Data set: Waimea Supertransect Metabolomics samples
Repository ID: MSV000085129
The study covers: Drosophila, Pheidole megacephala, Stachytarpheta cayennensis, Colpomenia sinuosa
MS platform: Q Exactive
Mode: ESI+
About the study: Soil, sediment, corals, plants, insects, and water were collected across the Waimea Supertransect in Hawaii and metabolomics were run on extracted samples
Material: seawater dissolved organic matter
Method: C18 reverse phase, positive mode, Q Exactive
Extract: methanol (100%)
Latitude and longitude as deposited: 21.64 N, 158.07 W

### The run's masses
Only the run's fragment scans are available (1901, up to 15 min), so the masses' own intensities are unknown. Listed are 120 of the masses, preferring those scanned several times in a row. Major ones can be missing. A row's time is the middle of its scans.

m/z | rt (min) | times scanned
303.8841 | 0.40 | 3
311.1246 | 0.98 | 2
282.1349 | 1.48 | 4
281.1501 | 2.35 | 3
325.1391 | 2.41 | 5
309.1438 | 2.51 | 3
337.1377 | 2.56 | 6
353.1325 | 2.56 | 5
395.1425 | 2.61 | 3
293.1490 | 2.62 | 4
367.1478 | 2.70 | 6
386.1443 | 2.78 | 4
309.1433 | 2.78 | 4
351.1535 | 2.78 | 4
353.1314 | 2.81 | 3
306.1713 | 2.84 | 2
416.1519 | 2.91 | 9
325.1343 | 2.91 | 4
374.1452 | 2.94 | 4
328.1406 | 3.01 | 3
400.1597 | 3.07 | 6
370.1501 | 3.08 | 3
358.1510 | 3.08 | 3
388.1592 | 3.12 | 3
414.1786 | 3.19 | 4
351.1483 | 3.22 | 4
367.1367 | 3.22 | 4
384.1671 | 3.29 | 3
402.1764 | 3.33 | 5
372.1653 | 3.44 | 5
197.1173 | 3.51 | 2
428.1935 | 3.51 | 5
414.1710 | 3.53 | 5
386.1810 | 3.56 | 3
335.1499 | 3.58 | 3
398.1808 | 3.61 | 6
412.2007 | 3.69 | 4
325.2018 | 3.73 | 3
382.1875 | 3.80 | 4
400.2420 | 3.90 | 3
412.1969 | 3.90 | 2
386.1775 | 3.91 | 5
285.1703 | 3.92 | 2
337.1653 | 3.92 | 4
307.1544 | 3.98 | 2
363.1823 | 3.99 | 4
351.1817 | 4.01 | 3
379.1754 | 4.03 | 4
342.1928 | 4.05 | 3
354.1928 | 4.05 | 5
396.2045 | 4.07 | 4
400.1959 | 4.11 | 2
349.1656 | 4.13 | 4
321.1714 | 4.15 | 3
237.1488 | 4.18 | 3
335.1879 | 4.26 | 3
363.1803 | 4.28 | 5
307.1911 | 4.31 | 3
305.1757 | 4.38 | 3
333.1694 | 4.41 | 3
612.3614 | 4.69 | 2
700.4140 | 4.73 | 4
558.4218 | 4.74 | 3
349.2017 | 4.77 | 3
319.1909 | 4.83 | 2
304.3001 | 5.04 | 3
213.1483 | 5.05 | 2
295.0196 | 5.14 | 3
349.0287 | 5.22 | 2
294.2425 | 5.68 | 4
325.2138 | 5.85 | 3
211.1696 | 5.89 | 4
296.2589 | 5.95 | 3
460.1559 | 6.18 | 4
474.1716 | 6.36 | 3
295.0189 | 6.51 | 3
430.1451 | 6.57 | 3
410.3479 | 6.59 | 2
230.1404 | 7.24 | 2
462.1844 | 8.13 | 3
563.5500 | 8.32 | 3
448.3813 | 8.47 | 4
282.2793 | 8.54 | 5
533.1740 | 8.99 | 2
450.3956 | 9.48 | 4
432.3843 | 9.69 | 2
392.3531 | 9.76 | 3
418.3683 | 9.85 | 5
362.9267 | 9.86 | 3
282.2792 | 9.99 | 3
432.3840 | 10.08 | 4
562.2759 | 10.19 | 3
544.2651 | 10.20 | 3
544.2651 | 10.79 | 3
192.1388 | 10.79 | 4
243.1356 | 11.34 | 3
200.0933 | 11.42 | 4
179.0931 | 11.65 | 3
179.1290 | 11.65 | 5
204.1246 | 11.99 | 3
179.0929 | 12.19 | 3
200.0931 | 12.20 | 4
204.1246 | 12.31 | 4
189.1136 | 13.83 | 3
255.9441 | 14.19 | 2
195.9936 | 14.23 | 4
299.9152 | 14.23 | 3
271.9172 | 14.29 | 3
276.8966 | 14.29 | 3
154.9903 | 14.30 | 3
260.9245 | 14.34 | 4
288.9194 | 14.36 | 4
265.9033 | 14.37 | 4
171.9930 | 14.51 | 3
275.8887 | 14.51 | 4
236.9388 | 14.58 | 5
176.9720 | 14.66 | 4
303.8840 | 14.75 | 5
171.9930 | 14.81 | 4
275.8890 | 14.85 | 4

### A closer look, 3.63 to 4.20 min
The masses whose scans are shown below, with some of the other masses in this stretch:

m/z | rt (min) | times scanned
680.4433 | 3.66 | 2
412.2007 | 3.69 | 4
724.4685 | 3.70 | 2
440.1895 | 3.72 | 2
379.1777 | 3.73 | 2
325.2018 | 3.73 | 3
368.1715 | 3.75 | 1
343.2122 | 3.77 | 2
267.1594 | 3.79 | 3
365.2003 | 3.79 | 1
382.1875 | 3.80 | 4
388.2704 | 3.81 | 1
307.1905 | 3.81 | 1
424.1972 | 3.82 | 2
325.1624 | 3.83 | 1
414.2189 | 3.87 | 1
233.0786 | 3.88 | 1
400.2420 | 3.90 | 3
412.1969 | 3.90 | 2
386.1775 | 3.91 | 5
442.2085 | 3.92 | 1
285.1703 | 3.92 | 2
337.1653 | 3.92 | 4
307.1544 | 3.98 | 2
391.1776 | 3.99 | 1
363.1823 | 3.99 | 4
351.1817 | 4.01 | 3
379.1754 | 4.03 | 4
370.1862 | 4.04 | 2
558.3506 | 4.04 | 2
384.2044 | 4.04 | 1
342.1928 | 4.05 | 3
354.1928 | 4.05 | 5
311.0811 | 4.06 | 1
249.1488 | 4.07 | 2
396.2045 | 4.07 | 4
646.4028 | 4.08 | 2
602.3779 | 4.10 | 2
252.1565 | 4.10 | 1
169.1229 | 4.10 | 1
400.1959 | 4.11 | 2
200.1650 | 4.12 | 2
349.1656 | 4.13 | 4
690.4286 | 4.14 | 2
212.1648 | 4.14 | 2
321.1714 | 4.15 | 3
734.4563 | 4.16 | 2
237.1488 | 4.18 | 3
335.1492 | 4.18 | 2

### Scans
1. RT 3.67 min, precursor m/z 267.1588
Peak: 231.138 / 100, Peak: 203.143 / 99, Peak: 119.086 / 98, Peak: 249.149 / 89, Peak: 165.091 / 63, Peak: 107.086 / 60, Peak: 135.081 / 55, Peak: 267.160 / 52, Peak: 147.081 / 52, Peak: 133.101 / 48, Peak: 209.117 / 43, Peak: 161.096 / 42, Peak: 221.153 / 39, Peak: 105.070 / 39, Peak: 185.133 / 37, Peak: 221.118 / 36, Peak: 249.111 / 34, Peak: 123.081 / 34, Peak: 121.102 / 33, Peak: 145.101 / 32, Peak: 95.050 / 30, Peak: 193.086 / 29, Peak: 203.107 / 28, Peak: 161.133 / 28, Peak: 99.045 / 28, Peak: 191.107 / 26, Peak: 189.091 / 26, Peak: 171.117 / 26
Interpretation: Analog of parthenolide (C=C1C(=O)OC2C1CCC(C)=CCCC1(C)OC21); mass difference +18.0106, +H2O. Ion formula C15H23O4+. Treat the relationship as a lead only.
Annotated peaks:
- 267.160 C15H23O4+ (precursor)
- 249.149 C15H21O3+ (loss of H2O)
- 231.138 C15H19O2+ (loss of 2 H2O)
- 221.118 C13H17O3+ (loss of C2H6O)
- 209.117 C12H17O3+ (loss of C3H6O)
- 203.143 C14H19O+ (loss of CH2O2 + H2O)
- 203.107 C13H15O2+
- 193.086 C11H13O3+ (loss of C4H10O)
- 191.107 C12H15O2+ (loss of C3H8O2)
- 189.091 C12H13O2+
- 185.133 C14H17+
- 171.117 C13H15+
- 165.091 C10H13O2+ (loss of C5H10O2)
- 161.133 C12H17+ (loss of C3H6O4)
- 161.096 C11H13O+ (loss of C4H10O3)
- 147.081 C10H11O+ (loss of C5H12O3)
- 145.101 C11H13+ (loss of C4H10O4)
- 135.081 C9H11O+ (loss of C6H12O3)
- 133.101 C10H13+ (loss of C5H10O4)
- 123.081 C8H11O+ (loss of C7H12O3)
- 121.102 C9H13+ (loss of C6H10O4)
- 119.086 C9H11+ (loss of C6H12O4)
- 107.086 C8H11+ (loss of C7H12O4)
- 105.070 C8H9+ (loss of C7H14O4)

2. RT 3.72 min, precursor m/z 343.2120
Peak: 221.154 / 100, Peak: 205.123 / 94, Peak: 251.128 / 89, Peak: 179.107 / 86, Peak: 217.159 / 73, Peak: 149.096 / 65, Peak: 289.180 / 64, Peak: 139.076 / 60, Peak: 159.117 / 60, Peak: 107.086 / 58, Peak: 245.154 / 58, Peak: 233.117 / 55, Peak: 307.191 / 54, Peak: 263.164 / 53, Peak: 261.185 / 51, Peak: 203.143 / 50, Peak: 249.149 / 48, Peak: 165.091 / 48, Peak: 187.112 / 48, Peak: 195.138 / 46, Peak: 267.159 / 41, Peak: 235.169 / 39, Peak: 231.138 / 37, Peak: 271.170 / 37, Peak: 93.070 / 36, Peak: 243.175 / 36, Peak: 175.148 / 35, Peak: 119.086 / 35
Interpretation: Ion C18H31O6+, likely [M+H]+ of C18H30O6; structure open.
Annotated peaks:
- 307.191 C18H27O4+ (loss of 2 H2O)
- 289.180 C18H25O3+ (loss of 3 H2O)
- 271.170 C18H23O2+
- 267.159 C15H23O4+ (loss of C3H8O2)
- 263.164 C16H23O3+
- 261.185 C17H25O2+
- 249.149 C15H21O3+
- 245.154 C16H21O2+
- 243.175 C17H23O+
- 235.169 C15H23O2+ (loss of C3H8O4)
- 231.138 C15H19O2+
- 221.154 C14H21O2+ (loss of C4H10O4)
- 217.159 C15H21O+
- 195.138 C12H19O2+ (loss of C6H12O4)
- 187.112 C13H15O+
- 179.107 C11H15O2+ (loss of C7H16O4)
- 175.148 C13H19+ (loss of C5H12O6)
- 165.091 C10H13O2+ (loss of C8H18O4)
- 159.117 C12H15+
- 149.096 C10H13O+ (loss of C8H18O5)
- 139.076 C8H11O2+
- 119.086 C9H11+
- 107.086 C8H11+
- 93.070 C7H9+

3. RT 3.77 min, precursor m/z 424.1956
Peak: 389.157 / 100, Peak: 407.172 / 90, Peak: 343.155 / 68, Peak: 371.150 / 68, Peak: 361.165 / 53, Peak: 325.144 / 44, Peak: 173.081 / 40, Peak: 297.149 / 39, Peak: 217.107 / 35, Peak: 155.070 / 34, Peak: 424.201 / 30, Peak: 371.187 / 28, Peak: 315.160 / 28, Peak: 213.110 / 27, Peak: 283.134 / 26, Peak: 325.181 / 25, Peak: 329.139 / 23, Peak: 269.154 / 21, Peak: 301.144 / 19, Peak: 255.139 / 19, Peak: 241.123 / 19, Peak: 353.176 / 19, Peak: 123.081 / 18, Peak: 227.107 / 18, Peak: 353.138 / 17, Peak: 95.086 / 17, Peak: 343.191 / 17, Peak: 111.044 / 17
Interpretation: Ion C21H30NO8+, likely [M+NH4]+ of C21H26O8; structure open.
Annotated peaks:
- 424.201 C21H30NO8+ (precursor)
- 407.172 C21H27O8+ (loss of NH3)
- 371.150 C21H23O6+ (loss of 2 H2O + NH3)
- 361.165 C20H25O6+ (loss of CH5NO2)
- 343.155 C20H23O5+
- 329.139 C19H21O5+
- 325.144 C20H21O4+
- 315.160 C19H23O4+ (loss of C2H7NO4)
- 301.144 C18H21O4+ (loss of C3H9NO4)
- 297.149 C19H21O3+
- 283.134 C18H19O3+
- 269.154 C18H21O2+ (loss of C3H9NO6)
- 255.139 C17H19O2+ (loss of C4H11NO6)
- 241.123 C16H17O2+ (loss of C5H13NO6)
- 227.107 C15H15O2+ (loss of C6H15NO6)
- 217.107 C10H17O5+
- 173.081 C8H13O4+
- 155.070 C8H11O3+
- 123.081 C8H11O+
- 111.044 C6H7O2+
- 95.086 C7H11+

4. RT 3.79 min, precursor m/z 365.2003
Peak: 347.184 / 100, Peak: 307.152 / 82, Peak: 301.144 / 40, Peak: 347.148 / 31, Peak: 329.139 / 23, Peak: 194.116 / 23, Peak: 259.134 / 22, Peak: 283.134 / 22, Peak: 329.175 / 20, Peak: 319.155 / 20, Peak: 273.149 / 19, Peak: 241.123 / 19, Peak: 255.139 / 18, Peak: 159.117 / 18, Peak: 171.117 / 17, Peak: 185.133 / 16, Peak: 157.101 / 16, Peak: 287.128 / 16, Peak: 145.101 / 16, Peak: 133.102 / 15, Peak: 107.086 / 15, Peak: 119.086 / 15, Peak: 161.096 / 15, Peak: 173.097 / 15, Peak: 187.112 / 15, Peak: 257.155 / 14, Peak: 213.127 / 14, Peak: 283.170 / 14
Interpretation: By mass alone: 171.117 C13H15+, 159.117 C12H15+, 157.101 C12H13+, 145.101 C11H13+, 133.102 C10H13+, 119.086 C9H11+, 107.086 C8H11+.

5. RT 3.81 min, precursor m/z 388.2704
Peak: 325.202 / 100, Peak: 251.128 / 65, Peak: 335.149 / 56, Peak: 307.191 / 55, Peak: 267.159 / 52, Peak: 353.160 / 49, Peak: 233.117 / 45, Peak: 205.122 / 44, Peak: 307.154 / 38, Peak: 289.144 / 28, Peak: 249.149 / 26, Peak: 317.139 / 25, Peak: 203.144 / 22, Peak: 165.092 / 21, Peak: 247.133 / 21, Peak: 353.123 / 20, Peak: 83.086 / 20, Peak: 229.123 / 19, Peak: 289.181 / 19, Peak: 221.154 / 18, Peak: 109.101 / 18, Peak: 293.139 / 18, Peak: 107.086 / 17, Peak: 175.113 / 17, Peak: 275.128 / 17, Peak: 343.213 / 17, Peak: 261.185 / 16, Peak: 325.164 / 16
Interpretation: Ion formula probably C20H38NO6+. Much of the strong signal is not assigned to this ion.

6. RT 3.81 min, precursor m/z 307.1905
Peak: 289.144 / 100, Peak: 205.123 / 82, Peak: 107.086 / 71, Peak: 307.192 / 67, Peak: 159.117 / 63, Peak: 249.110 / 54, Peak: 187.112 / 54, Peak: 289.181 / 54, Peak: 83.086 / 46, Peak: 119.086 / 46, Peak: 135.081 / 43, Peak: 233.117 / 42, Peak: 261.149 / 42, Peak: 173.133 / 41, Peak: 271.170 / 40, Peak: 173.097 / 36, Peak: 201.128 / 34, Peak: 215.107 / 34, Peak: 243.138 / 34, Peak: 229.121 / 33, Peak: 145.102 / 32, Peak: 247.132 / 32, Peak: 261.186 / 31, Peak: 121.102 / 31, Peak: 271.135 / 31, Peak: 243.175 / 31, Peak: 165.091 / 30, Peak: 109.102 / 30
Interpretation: Elutes with scan 2, and together they fit one molecule, C18H30O6, as [M+H]+ there and [M+H-2H2O]+ here. The ion is then C18H27O4+.
Annotated peaks:
- 307.192 C18H27O4+ (precursor)
- 289.181 C18H25O3+ (loss of H2O)
- 271.170 C18H23O2+ (loss of 2 H2O)
- 261.186 C17H25O2+ (loss of CH2O2)
- 261.149 C16H21O3+ (loss of C2H6O)
- 243.175 C17H23O+ (loss of CH2O2 + H2O)
- 243.138 C16H19O2+
- 205.123 C13H17O2+ (loss of C5H10O2)
- 201.128 C14H17O+ (loss of C4H10O3)
- 187.112 C13H15O+ (loss of C5H12O3)
- 173.133 C13H17+ (loss of C5H10O4)
- 173.097 C12H13O+ (loss of C6H14O3)
- 165.091 C10H13O2+ (loss of C8H14O2)
- 159.117 C12H15+ (loss of C6H12O4)
- 145.102 C11H13+ (loss of C7H14O4)
- 135.081 C9H11O+ (loss of C9H16O3)
- 121.102 C9H13+ (loss of C9H14O4)
- 119.086 C9H11+ (loss of C9H16O4)
- 109.102 C8H13+ (loss of C10H14O4)
- 107.086 C8H11+
- 83.086 C6H11+

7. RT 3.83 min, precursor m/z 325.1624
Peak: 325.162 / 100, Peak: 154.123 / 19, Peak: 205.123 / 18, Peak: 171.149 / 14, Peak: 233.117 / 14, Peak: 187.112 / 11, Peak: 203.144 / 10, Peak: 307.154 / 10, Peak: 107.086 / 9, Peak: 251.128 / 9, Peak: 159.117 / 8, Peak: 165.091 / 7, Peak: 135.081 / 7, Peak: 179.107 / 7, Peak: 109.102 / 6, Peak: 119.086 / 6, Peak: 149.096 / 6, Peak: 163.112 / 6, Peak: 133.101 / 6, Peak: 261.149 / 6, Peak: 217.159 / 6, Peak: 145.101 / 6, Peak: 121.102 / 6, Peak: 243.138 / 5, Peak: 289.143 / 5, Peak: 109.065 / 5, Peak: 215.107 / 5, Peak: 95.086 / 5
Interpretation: Ion formula probably C15H26NaO6+. Another ion of the same compound would help confirm this.
Annotated peaks:
- 325.162 C15H26NaO6+ (precursor)
- 307.154 C15H24NaO5+ (loss of H2O)
- 251.128 C14H19O4+
- 233.117 C14H17O3+
- 215.107 C14H15O2+
- 205.123 C13H17O2+
- 203.144 C14H19O+
- 187.112 C13H15O+
- 179.107 C11H15O2+
- 165.091 C10H13O2+
- 163.112 C11H15O+
- 159.117 C12H15+
- 149.096 C10H13O+
- 145.101 C11H13+
- 135.081 C9H11O+
- 133.101 C10H13+
- 121.102 C9H13+
- 119.086 C9H11+
- 109.102 C8H13+
- 109.065 C7H9O+
- 107.086 C8H11+
- 95.086 C7H11+

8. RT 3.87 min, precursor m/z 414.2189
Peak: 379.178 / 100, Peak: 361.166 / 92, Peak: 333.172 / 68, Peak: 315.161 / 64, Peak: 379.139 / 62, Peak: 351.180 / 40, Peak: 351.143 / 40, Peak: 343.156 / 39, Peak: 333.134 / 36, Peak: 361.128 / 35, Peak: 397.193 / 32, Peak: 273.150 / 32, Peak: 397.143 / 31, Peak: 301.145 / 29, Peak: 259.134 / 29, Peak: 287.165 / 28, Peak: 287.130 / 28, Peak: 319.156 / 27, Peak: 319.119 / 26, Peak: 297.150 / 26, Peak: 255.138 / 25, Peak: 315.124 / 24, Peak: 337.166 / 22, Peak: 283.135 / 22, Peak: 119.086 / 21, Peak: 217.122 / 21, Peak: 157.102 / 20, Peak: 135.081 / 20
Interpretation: Neutral losses: NH3 to 397.193. By mass alone: 157.102 C12H13+, 135.081 C9H11O+, 119.086 C9H11+.

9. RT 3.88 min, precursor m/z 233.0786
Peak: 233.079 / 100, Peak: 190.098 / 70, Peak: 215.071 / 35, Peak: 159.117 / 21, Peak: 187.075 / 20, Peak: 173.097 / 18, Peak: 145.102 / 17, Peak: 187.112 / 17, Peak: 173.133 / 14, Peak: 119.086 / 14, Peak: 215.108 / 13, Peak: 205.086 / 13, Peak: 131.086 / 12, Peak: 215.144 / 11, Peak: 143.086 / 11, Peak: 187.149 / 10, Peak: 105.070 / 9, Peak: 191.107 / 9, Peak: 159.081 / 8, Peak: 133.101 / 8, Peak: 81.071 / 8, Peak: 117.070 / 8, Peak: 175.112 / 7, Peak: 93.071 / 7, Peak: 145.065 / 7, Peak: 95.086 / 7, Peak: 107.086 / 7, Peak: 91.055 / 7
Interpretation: Ion C11H14NaO4+, likely [M+Na]+ of C11H14O4; structure open.

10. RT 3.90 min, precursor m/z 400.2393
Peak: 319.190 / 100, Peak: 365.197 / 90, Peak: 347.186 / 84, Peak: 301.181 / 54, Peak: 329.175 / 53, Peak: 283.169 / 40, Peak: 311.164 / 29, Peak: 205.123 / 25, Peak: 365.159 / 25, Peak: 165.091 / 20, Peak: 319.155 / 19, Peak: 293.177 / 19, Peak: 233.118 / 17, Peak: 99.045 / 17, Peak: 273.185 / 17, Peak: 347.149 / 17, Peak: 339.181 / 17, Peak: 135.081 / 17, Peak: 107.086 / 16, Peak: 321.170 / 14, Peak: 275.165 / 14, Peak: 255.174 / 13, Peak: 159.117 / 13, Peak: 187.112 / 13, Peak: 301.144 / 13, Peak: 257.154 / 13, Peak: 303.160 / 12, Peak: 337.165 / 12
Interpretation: By mass alone: 159.117 C12H15+, 107.086 C8H11+, 99.045 C5H7O2+.

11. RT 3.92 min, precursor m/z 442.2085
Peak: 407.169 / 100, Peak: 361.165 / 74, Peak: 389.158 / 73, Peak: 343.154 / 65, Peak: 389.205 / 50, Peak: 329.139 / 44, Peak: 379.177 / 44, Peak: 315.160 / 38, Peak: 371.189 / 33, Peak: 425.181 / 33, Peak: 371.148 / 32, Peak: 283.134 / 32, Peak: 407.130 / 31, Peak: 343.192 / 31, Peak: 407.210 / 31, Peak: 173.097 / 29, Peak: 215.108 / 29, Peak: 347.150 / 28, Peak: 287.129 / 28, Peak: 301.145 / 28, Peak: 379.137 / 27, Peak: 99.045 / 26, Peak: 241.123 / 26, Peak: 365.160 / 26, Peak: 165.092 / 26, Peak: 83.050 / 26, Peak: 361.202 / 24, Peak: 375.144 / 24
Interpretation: The ion is C21H32NO9+.
Annotated peaks:
- 425.181 C21H29O9+ (loss of NH3)
- 389.205 C18H31NO8+•
- 379.177 C20H27O7+ (loss of CH5NO2)
- 375.144 C20H23O7+
- 365.160 C19H25O7+ (loss of C2H7NO2)
- 361.165 C20H25O6+
- 347.150 C19H23O6+
- 343.154 C20H23O5+
- 329.139 C19H21O5+
- 315.160 C19H23O4+
- 301.145 C18H21O4+
- 283.134 C18H19O3+
- 241.123 C16H17O2+
- 215.108 C14H15O2+
- 173.097 C12H13O+
- 165.092 C10H13O2+
- 99.045 C5H7O2+
- 83.050 C5H7O+

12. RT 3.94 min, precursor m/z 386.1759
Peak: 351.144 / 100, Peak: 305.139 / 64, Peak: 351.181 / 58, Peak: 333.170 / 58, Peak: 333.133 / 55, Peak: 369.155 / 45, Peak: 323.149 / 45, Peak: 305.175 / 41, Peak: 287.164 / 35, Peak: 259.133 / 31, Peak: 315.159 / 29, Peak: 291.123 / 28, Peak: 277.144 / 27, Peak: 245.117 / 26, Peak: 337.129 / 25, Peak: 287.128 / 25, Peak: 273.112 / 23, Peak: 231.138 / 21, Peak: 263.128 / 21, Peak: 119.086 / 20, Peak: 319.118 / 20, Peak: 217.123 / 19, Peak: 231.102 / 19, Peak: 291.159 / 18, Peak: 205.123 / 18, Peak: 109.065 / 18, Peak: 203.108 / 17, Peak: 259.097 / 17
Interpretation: Probably not a sample metabolite as such: calcium adduct ion, CaC18H33NO3Cl+.

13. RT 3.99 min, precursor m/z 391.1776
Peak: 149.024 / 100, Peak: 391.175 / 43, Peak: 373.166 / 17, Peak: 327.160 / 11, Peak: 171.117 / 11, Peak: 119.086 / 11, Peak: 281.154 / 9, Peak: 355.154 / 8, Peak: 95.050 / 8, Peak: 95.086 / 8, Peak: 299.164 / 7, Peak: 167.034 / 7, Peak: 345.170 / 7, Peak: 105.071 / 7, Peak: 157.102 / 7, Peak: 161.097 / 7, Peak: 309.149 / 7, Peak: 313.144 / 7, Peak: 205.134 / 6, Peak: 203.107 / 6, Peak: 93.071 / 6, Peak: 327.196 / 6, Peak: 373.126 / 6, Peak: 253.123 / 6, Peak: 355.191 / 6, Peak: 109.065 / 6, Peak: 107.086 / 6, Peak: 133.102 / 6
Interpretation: Ion C21H27O7+, likely [M+H]+ of C21H26O7; structure open.
Annotated peaks:
- 391.175 C21H27O7+ (precursor)
- 373.166 C21H25O6+ (loss of H2O)
- 345.170 C20H25O5+ (loss of CH2O2)
- 327.160 C20H23O4+ (loss of CH2O2 + H2O)
- 313.144 C19H21O4+ (loss of C2H6O3)
- 309.149 C20H21O3+
- 281.154 C19H21O2+ (loss of C2H6O5)
- 253.123 C17H17O2+ (loss of C4H10O5)
- 203.107 C13H15O2+ (loss of C8H12O5)
- 171.117 C13H15+
- 167.034 C8H7O4+
- 161.097 C11H13O+
- 157.102 C12H13+
- 149.024 C8H5O3+
- 133.102 C10H13+
- 119.086 C9H11+
- 109.065 C7H9O+
- 107.086 C8H11+
- 105.071 C8H9+
- 95.086 C7H11+
- 95.050 C6H7O+
- 93.071 C7H9+

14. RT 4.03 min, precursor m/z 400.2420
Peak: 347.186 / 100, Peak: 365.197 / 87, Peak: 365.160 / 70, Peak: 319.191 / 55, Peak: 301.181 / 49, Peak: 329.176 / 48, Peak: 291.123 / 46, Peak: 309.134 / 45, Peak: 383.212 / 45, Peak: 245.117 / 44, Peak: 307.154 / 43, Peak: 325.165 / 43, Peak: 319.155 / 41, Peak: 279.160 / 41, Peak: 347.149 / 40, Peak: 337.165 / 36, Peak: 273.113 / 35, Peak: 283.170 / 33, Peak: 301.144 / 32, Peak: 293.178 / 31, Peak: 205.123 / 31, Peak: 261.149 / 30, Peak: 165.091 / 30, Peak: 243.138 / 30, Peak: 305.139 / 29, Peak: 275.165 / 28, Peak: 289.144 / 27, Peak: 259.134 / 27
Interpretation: Unknown.

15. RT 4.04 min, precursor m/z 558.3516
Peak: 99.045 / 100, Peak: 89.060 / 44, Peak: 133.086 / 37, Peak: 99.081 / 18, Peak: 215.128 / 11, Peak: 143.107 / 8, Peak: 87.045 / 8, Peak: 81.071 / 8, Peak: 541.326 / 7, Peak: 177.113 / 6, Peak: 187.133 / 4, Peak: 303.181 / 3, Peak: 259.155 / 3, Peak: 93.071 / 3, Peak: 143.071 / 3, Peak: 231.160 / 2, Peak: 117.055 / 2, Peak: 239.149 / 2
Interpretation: Ion C25H52NO12+, likely [M+NH4]+ of C25H48O12; structure open.
Annotated peaks:
- 541.326 C25H49O12+ (loss of NH3)
- 215.128 C11H19O4+
- 177.113 C8H17O4+
- 143.107 C8H15O2+
- 133.086 C6H13O3+
- 99.081 C6H11O+
- 99.045 C5H7O2+
- 89.060 C4H9O2+
- 87.045 C4H7O2+
- 81.071 C6H9+

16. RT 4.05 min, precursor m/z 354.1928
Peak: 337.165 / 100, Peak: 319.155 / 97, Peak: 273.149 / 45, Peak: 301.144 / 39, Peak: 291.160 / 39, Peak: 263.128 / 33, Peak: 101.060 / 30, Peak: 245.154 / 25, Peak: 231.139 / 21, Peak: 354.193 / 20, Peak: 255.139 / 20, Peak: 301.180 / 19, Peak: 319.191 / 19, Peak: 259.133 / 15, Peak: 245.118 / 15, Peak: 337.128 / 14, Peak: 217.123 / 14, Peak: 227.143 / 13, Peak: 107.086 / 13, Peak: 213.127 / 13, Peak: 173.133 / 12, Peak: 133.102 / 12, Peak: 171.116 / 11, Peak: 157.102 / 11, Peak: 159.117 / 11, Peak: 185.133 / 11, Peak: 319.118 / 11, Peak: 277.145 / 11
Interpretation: Ion C18H28NO6+, likely [M+NH4]+ of C18H24O6; structure open.
Annotated peaks:
- 354.193 C18H28NO6+ (precursor)
- 337.165 C18H25O6+ (loss of NH3)
- 319.155 C18H23O5+ (loss of H2O + NH3)
- 301.144 C18H21O4+ (loss of 2 H2O + NH3)
- 291.160 C17H23O4+ (loss of CH5NO2)
- 277.145 C16H21O4+ (loss of C2H7NO2)
- 273.149 C17H21O3+
- 263.128 C15H19O4+ (loss of C3H9NO2)
- 259.133 C16H19O3+
- 255.139 C17H19O2+
- 245.154 C16H21O2+ (loss of C2H7NO4)
- 245.118 C15H17O3+
- 231.139 C15H19O2+ (loss of C3H9NO4)
- 227.143 C16H19O+
- 217.123 C14H17O2+ (loss of C4H11NO4)
- 213.127 C15H17O+
- 185.133 C14H17+ (loss of C4H11NO6)
- 173.133 C13H17+ (loss of C5H11NO6)
- 159.117 C12H15+ (loss of C6H13NO6)
- 157.102 C12H13+ (loss of C6H15NO6)
- 133.102 C10H13+
- 107.086 C8H11+
- 101.060 C5H9O2+

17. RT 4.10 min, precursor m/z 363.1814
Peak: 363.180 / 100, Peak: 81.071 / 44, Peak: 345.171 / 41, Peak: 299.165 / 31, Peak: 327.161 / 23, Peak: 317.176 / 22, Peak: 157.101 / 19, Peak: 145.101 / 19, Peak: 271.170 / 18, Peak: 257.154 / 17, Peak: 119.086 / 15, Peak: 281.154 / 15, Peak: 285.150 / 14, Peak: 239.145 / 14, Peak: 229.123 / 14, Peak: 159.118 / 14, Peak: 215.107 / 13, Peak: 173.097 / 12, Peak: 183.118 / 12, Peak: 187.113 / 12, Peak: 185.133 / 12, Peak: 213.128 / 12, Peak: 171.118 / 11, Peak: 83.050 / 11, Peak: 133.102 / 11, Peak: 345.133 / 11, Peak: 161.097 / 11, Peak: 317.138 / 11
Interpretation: The ion is C20H27O6+.
Annotated peaks:
- 363.180 C20H27O6+ (precursor)
- 345.171 C20H25O5+ (loss of H2O)
- 327.161 C20H23O4+ (loss of 2 H2O)
- 317.176 C19H25O4+ (loss of CH2O2)
- 317.138 C18H21O5+ (loss of C2H6O)
- 299.165 C19H23O3+ (loss of CH2O2 + H2O)
- 285.150 C18H21O3+ (loss of C2H6O3)
- 281.154 C19H21O2+
- 271.170 C18H23O2+ (loss of C2H4O4)
- 257.154 C17H21O2+ (loss of C3H6O4)
- 239.145 C17H19O+ (loss of C3H8O5)
- 229.123 C15H17O2+ (loss of C5H10O4)
- 215.107 C14H15O2+ (loss of C6H12O4)
- 213.128 C15H17O+ (loss of C5H10O5)
- 187.113 C13H15O+ (loss of C7H12O5)
- 185.133 C14H17+ (loss of C6H10O6)
- 183.118 C14H15+ (loss of C6H12O6)
- 173.097 C12H13O+ (loss of C8H14O5)
- 171.118 C13H15+ (loss of C7H12O6)
- 161.097 C11H13O+
- 159.118 C12H15+
- 157.101 C12H13+
- 145.101 C11H13+
- 133.102 C10H13+
- 119.086 C9H11+
- 83.050 C5H7O+
- 81.071 C6H9+

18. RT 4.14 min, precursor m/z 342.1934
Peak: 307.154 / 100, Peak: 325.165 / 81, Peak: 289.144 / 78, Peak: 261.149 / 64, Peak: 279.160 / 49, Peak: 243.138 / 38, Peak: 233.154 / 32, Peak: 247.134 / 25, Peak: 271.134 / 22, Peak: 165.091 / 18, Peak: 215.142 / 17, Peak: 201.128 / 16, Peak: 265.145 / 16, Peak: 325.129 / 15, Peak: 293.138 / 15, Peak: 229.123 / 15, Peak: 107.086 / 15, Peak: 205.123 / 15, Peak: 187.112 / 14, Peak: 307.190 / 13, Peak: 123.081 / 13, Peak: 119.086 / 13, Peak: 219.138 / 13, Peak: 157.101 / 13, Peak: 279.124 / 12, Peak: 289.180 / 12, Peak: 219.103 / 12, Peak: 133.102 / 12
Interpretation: Ion C17H28NO6+, likely [M+NH4]+ of C17H24O6; structure open.
Annotated peaks:
- 325.165 C17H25O6+ (loss of NH3)
- 307.154 C17H23O5+ (loss of H2O + NH3)
- 293.138 C16H21O5+
- 289.144 C17H21O4+ (loss of 2 H2O + NH3)
- 279.160 C16H23O4+ (loss of CH5NO2)
- 279.124 C15H19O5+
- 271.134 C17H19O3+
- 265.145 C15H21O4+ (loss of C2H7NO2)
- 261.149 C16H21O3+
- 247.134 C15H19O3+
- 243.138 C16H19O2+
- 233.154 C15H21O2+ (loss of C2H7NO4)
- 229.123 C15H17O2+
- 219.138 C14H19O2+ (loss of C3H9NO4)
- 205.123 C13H17O2+ (loss of C4H11NO4)
- 201.128 C14H17O+
- 187.112 C13H15O+
- 165.091 C10H13O2+ (loss of C7H15NO4)
- 157.101 C12H13+
- 133.102 C10H13+
- 123.081 C8H11O+
- 119.086 C9H11+
- 107.086 C8H11+

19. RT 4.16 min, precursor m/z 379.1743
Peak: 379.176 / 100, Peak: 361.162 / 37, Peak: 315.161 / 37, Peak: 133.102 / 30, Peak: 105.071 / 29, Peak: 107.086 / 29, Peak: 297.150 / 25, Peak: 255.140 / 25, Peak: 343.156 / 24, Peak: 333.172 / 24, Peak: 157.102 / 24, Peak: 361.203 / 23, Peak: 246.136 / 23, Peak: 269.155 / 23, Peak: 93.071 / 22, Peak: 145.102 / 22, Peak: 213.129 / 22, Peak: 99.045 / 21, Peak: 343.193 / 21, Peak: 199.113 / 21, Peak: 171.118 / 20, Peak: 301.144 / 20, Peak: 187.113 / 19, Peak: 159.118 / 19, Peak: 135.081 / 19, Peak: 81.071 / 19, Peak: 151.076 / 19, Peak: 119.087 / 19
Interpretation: Ion formula probably C20H27O7+.
Annotated peaks:
- 379.176 C20H27O7+ (precursor)
- 343.156 C20H23O5+ (loss of 2 H2O)
- 333.172 C19H25O5+ (loss of CH2O2)
- 315.161 C19H23O4+ (loss of CH2O2 + H2O)
- 301.144 C18H21O4+ (loss of C2H6O3)
- 297.150 C19H21O3+
- 269.155 C18H21O2+ (loss of C2H6O5)
- 255.140 C17H19O2+ (loss of C3H8O5)
- 213.129 C15H17O+ (loss of C5H10O6)
- 199.113 C14H15O+ (loss of C6H12O6)
- 187.113 C13H15O+ (loss of C7H12O6)
- 171.118 C13H15+
- 159.118 C12H15+
- 157.102 C12H13+
- 151.076 C9H11O2+
- 145.102 C11H13+
- 135.081 C9H11O+
- 133.102 C10H13+
- 119.087 C9H11+
- 107.086 C8H11+
- 105.071 C8H9+
- 99.045 C5H7O2+
- 93.071 C7H9+
- 81.071 C6H9+

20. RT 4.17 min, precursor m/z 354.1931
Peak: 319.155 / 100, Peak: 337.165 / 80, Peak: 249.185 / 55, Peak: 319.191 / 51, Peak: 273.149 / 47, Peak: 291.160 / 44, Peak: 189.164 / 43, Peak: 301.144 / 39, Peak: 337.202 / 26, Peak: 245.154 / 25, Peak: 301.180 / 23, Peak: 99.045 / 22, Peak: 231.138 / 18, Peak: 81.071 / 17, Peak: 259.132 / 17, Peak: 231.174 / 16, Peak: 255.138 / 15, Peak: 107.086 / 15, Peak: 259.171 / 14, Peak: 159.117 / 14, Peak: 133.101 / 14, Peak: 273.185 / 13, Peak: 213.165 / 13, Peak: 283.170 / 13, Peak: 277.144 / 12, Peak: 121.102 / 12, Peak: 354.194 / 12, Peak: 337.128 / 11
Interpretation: Ion C18H28NO6+, likely [M+NH4]+ of C18H24O6; structure open.
Annotated peaks:
- 354.194 C18H28NO6+ (precursor)
- 337.165 C18H25O6+ (loss of NH3)
- 319.155 C18H23O5+ (loss of H2O + NH3)
- 301.144 C18H21O4+ (loss of 2 H2O + NH3)
- 291.160 C17H23O4+ (loss of CH5NO2)
- 277.144 C16H21O4+ (loss of C2H7NO2)
- 273.149 C17H21O3+
- 259.171 C17H23O2+ (loss of CH5NO4)
- 249.185 C16H25O2+ (loss of C2H3NO4)
- 245.154 C16H21O2+ (loss of C2H7NO4)
- 231.138 C15H19O2+ (loss of C3H9NO4)
- 213.165 C16H21+ (loss of C2H7NO6)
- 189.164 C14H21+ (loss of C4H7NO6)
- 159.117 C12H15+ (loss of C6H13NO6)
- 133.101 C10H13+
- 121.102 C9H13+
- 107.086 C8H11+
- 99.045 C5H7O2+
- 81.071 C6H9+

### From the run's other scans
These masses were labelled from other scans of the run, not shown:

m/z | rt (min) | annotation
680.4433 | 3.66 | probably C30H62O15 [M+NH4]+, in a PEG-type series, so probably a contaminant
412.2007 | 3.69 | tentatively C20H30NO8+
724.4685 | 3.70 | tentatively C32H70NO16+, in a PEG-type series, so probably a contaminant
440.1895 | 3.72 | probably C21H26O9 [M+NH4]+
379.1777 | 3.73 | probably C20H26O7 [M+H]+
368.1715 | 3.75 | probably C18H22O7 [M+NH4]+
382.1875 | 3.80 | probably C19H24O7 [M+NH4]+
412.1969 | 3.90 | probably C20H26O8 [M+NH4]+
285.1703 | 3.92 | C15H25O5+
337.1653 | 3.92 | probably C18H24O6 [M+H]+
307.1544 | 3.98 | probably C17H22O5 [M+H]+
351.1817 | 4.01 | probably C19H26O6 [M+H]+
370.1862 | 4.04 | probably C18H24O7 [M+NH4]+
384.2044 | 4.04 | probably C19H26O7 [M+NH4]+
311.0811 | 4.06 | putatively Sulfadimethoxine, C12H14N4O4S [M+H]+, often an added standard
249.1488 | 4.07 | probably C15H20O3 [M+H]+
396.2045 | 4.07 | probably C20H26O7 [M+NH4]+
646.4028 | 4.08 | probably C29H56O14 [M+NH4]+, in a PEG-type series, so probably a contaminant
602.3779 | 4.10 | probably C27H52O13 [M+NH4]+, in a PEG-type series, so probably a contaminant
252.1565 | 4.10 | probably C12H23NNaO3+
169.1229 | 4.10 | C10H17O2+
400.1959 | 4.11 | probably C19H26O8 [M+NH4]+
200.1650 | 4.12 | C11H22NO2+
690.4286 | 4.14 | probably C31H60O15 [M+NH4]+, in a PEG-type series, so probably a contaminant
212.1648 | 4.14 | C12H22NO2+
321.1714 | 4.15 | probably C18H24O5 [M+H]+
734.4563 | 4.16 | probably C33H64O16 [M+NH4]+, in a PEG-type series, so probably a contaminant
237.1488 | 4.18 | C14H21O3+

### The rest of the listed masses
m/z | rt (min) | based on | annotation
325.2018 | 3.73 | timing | probably [M+H-H2O]+ of the molecule that gives 343.2122 (C18H30O6)
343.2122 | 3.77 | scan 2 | probably C18H30O6 [M+H]+
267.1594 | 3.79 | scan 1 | C15H23O4+
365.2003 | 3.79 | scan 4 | unknown
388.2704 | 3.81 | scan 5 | tentatively C20H38NO6+ (the spectrum may be mixed)
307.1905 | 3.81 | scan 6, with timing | probably [M+H-2H2O]+ of the molecule that gives 343.2122 (C18H30O6)
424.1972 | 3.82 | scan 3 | probably C21H26O8 [M+NH4]+
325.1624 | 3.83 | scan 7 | tentatively C15H26NaO6+
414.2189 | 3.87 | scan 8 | unknown
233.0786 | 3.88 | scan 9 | probably C11H14O4 [M+Na]+
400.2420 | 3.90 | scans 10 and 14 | unknown
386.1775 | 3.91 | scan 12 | probably a calcium adduct ion
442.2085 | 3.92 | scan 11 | C21H32NO9+
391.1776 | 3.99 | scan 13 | probably C21H26O7 [M+H]+
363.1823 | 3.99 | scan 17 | C20H27O6+
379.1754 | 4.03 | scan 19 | tentatively C20H27O7+
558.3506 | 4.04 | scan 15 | probably C25H48O12 [M+NH4]+, in a PEG-type series, so probably a contaminant
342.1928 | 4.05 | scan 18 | probably C17H24O6 [M+NH4]+
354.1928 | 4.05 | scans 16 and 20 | probably C18H24O6 [M+NH4]+
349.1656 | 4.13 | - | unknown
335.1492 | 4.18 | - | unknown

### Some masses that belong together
- At 3.77 min, 3 masses probably come from one molecule, C18H30O6: 343.2122 [M+H]+, 325.2018 [M+H-H2O]+ and 307.1905 [M+H-2H2O]+.